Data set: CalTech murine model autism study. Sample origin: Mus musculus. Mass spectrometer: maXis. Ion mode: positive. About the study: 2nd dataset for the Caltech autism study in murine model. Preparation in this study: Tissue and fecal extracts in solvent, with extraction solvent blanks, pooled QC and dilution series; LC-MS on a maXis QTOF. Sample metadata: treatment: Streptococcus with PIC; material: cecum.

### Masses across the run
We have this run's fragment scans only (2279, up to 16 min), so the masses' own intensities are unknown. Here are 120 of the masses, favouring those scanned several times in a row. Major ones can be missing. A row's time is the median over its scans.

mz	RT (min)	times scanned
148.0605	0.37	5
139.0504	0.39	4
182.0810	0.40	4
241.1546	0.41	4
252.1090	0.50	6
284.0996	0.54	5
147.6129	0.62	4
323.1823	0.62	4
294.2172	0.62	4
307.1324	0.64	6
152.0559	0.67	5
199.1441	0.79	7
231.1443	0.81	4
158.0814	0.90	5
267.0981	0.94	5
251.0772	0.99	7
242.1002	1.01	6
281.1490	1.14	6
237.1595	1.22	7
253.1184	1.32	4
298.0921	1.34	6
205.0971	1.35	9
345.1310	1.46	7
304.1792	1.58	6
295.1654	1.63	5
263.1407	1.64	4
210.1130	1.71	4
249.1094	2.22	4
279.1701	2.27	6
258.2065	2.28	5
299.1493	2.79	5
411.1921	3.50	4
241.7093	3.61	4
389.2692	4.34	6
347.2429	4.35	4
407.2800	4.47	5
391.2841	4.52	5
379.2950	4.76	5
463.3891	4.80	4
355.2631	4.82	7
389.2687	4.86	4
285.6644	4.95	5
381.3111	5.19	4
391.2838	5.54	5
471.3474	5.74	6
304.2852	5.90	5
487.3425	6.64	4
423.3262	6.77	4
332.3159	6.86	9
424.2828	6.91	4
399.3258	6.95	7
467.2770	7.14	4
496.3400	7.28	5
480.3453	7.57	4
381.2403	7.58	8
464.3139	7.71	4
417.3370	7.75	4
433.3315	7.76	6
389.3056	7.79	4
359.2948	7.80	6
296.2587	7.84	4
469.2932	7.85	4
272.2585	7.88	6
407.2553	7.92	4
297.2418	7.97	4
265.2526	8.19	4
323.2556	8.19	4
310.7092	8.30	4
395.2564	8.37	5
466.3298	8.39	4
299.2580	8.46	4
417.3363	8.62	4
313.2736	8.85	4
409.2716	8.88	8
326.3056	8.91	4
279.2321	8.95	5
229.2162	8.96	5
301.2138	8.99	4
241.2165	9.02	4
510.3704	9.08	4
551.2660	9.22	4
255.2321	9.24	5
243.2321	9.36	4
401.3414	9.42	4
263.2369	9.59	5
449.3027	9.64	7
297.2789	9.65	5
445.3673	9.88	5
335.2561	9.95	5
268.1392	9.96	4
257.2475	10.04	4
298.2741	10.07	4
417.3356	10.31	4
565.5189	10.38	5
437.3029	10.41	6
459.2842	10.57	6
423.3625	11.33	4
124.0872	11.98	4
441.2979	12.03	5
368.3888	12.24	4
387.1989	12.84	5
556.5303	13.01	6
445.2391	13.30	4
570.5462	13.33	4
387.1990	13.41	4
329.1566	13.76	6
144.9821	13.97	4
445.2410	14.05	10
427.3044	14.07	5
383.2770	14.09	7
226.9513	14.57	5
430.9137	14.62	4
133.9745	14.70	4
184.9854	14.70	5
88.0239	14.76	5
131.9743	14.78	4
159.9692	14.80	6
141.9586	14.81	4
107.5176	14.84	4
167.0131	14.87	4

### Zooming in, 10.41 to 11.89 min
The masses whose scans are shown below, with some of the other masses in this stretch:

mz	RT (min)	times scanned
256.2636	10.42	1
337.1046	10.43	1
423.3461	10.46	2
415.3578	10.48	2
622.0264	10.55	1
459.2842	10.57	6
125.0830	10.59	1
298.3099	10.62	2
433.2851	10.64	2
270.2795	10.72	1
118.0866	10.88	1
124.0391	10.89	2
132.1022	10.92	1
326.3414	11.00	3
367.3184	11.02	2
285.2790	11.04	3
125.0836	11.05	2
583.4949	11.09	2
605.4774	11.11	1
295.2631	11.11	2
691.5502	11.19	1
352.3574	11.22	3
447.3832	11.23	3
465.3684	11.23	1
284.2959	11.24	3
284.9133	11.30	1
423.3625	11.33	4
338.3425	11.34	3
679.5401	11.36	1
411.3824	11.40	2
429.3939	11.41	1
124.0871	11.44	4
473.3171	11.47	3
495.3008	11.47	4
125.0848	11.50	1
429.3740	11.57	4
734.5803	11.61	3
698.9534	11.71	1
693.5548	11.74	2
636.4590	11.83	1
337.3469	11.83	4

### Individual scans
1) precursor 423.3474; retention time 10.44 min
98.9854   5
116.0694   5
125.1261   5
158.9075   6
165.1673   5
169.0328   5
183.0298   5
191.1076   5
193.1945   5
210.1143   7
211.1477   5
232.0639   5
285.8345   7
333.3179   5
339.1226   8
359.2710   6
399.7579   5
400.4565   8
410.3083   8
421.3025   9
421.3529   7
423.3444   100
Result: Best ion formula, uncertain: C24H48NaO4+. This ion alone may not settle the call.

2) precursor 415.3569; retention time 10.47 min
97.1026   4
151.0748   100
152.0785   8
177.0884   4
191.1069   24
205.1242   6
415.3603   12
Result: Best ion formula, uncertain: C28H47O2+. A better scan would help confirm this.
Peak formulas, by exact mass:
- 151.0748: C9H11O2+
- 191.1069: C12H15O2+
- 415.3603: precursor
Possible structures for C28H46O2 [M+H]+ (probability):
- CC(C)=CCCC(C)CCCC(C)CCCC1(C)CCc2cc(O)c(C)c(C)c2O1 0.14
- CC(=CCCC(C)CCCC1(C)CCc2cc(O)c(C)c(C)c2O1)CCCC(C)C 0.08
- CC(=CCCC(C)CCCC1(C)CCc2c(C)c(O)cc(C)c2O1)CCCC(C)C 0.06
- CC(=CCCC1(C)CCc2cc(O)c(C)c(C)c2O1)CCCC(C)CCCC(C)C 0.06
- CC(C)=CCCC(C)CCCC(C)CCCC1(C)CCc2c(C)c(O)cc(C)c2O1 0.04
- other 0.62

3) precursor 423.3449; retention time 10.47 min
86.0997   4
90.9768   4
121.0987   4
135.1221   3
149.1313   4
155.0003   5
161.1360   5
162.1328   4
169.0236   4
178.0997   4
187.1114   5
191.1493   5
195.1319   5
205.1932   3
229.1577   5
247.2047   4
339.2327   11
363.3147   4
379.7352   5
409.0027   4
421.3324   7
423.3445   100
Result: The ion is C24H48NaO4+. This ion alone may not settle the call.

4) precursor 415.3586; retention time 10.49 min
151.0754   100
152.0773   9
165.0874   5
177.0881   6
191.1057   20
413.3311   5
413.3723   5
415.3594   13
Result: Best ion formula, uncertain: C28H47O2+. A better scan would help confirm this.
Peak formulas, by exact mass:
- 151.0754: C9H11O2+
- 191.1057: C12H15O2+
- 415.3594: precursor
Possible structures for C28H46O2 [M+H]+ (probability):
- CC(C)=CCCC(C)CCCC(C)CCCC1(C)CCc2cc(O)c(C)c(C)c2O1 0.14
- CC(=CCCC(C)CCCC1(C)CCc2cc(O)c(C)c(C)c2O1)CCCC(C)C 0.08
- CC(=CCCC(C)CCCC1(C)CCc2c(C)c(O)cc(C)c2O1)CCCC(C)C 0.06
- CC(=CCCC1(C)CCc2cc(O)c(C)c(C)c2O1)CCCC(C)CCCC(C)C 0.06
- CC(C)=CCCC(C)CCCC(C)CCCC1(C)CCc2c(C)c(O)cc(C)c2O1 0.04
- other 0.62

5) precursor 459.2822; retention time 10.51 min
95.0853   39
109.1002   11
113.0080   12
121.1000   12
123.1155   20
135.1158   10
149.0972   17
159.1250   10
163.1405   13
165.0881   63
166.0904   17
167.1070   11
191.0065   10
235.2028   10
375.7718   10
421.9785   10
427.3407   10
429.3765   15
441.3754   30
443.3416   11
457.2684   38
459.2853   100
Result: By mass alone: 149.0972 C10H13O+, 95.0853 C7H11+.

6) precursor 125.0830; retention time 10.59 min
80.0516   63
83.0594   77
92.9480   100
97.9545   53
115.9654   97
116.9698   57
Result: Likely inorganic or metal-containing ion. A better scan would help confirm this.

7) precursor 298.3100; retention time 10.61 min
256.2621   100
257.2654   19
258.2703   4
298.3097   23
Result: Ion C19H40NO+, likely [M+H]+ of C19H39NO; structure open. A better scan would help confirm this.
Peak formulas, by exact mass:
- 256.2621: C16H34NO+ loss of C3H6
- 298.3097: precursor
Possible structures for C19H39NO [M+H]+ (probability):
- Hexadecanoic acid propylamide, CCCCCCCCCCCCCCCC(=O)NCCC 0.16
- other 0.84

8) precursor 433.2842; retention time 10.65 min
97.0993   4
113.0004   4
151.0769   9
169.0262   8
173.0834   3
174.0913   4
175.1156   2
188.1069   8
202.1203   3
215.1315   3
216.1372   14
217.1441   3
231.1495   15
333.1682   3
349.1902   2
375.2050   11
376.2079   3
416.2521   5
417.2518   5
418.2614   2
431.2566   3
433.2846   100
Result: Best ion formula, uncertain: C28H37N2O2+.
Peak formulas, by exact mass:
- 174.0913: C11H12NO+
- 188.1069: C12H14NO+
- 216.1372: C14H18NO+
- 231.1495: C14H19N2O+
- 349.1902: C22H25N2O2+ loss of C6H12
- 375.2050: C24H27N2O2+ loss of C4H10
- 417.2518: C27H33N2O2+ loss of CH4
- 433.2846: precursor
Possible structures for C28H36N2O2 [M+H]+ (probability):
- CCOc1ccc2c(c1)C(C)=CC(C)(C)N2c1cc(OCC)cc2c1NC(C)(C)C=C2C 0.31
- other 0.69

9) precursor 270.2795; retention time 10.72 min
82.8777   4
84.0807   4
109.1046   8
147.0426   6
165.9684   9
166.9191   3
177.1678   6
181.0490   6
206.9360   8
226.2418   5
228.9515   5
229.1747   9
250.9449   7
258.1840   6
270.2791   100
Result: Best ion formula, uncertain: C17H36NO+. A better scan would help confirm this.

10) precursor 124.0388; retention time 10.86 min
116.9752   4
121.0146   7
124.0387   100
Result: Best ion formula, uncertain: C6H6NO2+. A better scan would help confirm this.

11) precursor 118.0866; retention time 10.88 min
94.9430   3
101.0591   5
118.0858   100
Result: The ion is C5H12NO2+. A better scan would help confirm this.
Peak formulas, by exact mass:
- 101.0591: C5H9O2+ loss of NH3
- 118.0858: precursor

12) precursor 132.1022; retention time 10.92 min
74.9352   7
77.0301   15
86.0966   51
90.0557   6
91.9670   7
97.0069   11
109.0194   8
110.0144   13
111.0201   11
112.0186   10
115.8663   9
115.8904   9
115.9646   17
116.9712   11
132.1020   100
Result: Ion C6H14NO2+, likely [M+H]+ of C6H13NO2; structure open.

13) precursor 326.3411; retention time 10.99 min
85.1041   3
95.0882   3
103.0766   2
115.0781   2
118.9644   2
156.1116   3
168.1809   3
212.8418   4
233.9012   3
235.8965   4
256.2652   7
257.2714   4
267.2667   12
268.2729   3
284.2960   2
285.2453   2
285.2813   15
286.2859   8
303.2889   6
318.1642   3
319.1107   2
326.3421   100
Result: Best ion formula, uncertain: C21H44NO+.

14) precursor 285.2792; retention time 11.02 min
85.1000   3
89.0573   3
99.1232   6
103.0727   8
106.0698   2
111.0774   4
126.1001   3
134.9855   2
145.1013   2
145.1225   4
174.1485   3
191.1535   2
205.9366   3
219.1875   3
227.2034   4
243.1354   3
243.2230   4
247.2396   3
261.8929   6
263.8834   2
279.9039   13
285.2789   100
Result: Best ion formula, uncertain: C18H37O2+.

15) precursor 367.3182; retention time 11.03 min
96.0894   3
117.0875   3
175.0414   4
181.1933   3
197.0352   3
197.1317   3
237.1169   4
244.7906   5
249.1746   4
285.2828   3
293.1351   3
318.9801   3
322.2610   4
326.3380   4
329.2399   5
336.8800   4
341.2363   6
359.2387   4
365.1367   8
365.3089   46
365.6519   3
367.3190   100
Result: Best ion formula, uncertain: C21H44NaO3+. A better scan would help confirm this.

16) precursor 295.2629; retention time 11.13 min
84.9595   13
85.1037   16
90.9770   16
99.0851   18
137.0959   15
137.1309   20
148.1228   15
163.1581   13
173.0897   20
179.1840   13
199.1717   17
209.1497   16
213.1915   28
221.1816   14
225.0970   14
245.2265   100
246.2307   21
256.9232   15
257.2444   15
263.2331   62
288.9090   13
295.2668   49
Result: The ion is C19H35O2+. Much of the strong signal is not assigned to this ion.

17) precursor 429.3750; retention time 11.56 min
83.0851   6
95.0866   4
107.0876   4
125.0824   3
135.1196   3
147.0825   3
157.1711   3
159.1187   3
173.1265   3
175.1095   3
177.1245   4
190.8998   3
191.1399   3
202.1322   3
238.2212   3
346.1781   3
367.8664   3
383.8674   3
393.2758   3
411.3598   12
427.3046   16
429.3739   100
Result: Best ion formula, uncertain: C29H49O2+. A better scan would help confirm this.

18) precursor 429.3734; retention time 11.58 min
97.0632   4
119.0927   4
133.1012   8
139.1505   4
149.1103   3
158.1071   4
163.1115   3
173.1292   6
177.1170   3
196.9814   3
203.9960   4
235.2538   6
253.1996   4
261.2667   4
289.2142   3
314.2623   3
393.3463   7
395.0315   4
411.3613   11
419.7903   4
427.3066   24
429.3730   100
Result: Best ion formula, uncertain: C29H49O2+.

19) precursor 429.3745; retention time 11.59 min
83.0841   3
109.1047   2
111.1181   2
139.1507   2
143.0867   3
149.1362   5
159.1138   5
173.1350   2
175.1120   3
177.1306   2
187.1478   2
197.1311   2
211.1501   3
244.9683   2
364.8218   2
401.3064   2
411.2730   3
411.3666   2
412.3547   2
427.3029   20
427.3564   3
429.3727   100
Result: Best ion formula, uncertain: C29H49O2+. A better scan would help confirm this.

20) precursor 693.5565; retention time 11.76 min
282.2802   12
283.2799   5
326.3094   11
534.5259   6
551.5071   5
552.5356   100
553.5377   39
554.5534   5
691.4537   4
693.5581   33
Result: Probably PE-Cer 35:0;O3, C37H77N2O7P, as [M+H]+.
Peak formulas, by exact mass:
- 282.2802: C18H36NO+
- 534.5259: C35H68NO2+
- 552.5356: C35H70NO3+
- 554.5534: C35H72NO3+
- 693.5581: precursor

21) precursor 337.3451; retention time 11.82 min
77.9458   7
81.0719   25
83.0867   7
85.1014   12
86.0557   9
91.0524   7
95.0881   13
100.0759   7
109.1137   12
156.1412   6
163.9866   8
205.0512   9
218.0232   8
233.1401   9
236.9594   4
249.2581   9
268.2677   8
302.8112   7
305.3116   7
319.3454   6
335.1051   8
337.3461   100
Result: Best ion formula, uncertain: C23H45O+. A better scan would help confirm this.

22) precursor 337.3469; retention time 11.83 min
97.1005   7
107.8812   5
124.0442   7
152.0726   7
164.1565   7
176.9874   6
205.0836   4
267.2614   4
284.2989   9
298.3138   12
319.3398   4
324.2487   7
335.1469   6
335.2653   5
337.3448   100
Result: Best ion formula, uncertain: C23H45O+. A better scan would help confirm this.

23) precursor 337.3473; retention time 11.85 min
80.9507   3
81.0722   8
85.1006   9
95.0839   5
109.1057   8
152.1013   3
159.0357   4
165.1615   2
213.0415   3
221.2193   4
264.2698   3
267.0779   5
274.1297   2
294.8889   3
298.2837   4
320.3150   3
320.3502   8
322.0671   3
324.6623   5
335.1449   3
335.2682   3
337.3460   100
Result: Best ion formula, uncertain: C23H45O+. A better scan would help confirm this.

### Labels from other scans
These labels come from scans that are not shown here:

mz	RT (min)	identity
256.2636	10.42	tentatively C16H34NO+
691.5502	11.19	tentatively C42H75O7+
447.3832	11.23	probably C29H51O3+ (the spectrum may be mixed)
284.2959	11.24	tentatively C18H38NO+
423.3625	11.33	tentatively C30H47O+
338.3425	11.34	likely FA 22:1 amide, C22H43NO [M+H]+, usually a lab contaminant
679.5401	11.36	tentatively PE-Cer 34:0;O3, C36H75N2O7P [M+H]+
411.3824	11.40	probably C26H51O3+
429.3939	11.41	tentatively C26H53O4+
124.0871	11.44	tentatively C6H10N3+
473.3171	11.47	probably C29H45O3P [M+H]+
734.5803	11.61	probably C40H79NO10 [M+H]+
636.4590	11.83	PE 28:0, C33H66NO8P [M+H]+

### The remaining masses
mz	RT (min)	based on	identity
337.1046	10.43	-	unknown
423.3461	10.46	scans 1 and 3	tentatively C24H48NaO4+
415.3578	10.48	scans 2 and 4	tentatively C28H47O2+
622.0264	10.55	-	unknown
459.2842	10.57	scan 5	unknown
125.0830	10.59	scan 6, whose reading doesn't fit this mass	unknown
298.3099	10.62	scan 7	probably C19H39NO [M+H]+
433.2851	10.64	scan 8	tentatively C28H37N2O2+
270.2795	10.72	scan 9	tentatively C17H36NO+
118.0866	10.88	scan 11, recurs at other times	probably C5H12NO2+ (perhaps background, or a peak's tail)
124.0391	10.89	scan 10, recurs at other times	tentatively C6H6NO2+ (perhaps background, or a peak's tail)
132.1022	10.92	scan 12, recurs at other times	probably C6H13NO2 [M+H]+ (perhaps background, or a peak's tail)
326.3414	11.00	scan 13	tentatively C21H44NO+
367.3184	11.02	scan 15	tentatively C21H44NaO3+
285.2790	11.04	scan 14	tentatively C18H37O2+
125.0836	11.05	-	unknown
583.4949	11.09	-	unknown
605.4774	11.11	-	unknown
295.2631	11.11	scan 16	probably C19H35O2+ (the spectrum may be mixed)
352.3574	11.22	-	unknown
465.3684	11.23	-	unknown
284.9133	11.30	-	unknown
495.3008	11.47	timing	probably [M+Na]+ of the molecule that gives 473.3171 (C29H45O3P)
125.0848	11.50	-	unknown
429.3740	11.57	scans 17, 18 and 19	tentatively C29H49O2+
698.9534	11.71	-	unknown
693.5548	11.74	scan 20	likely PE-Cer 35:0;O3, C37H77N2O7P [M+H]+
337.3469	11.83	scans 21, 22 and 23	tentatively C23H45O+

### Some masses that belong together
- At 11.47 min, 2 masses probably come from one molecule, C29H45O3P: 473.3171 [M+H]+ and 495.3008 [M+Na]+.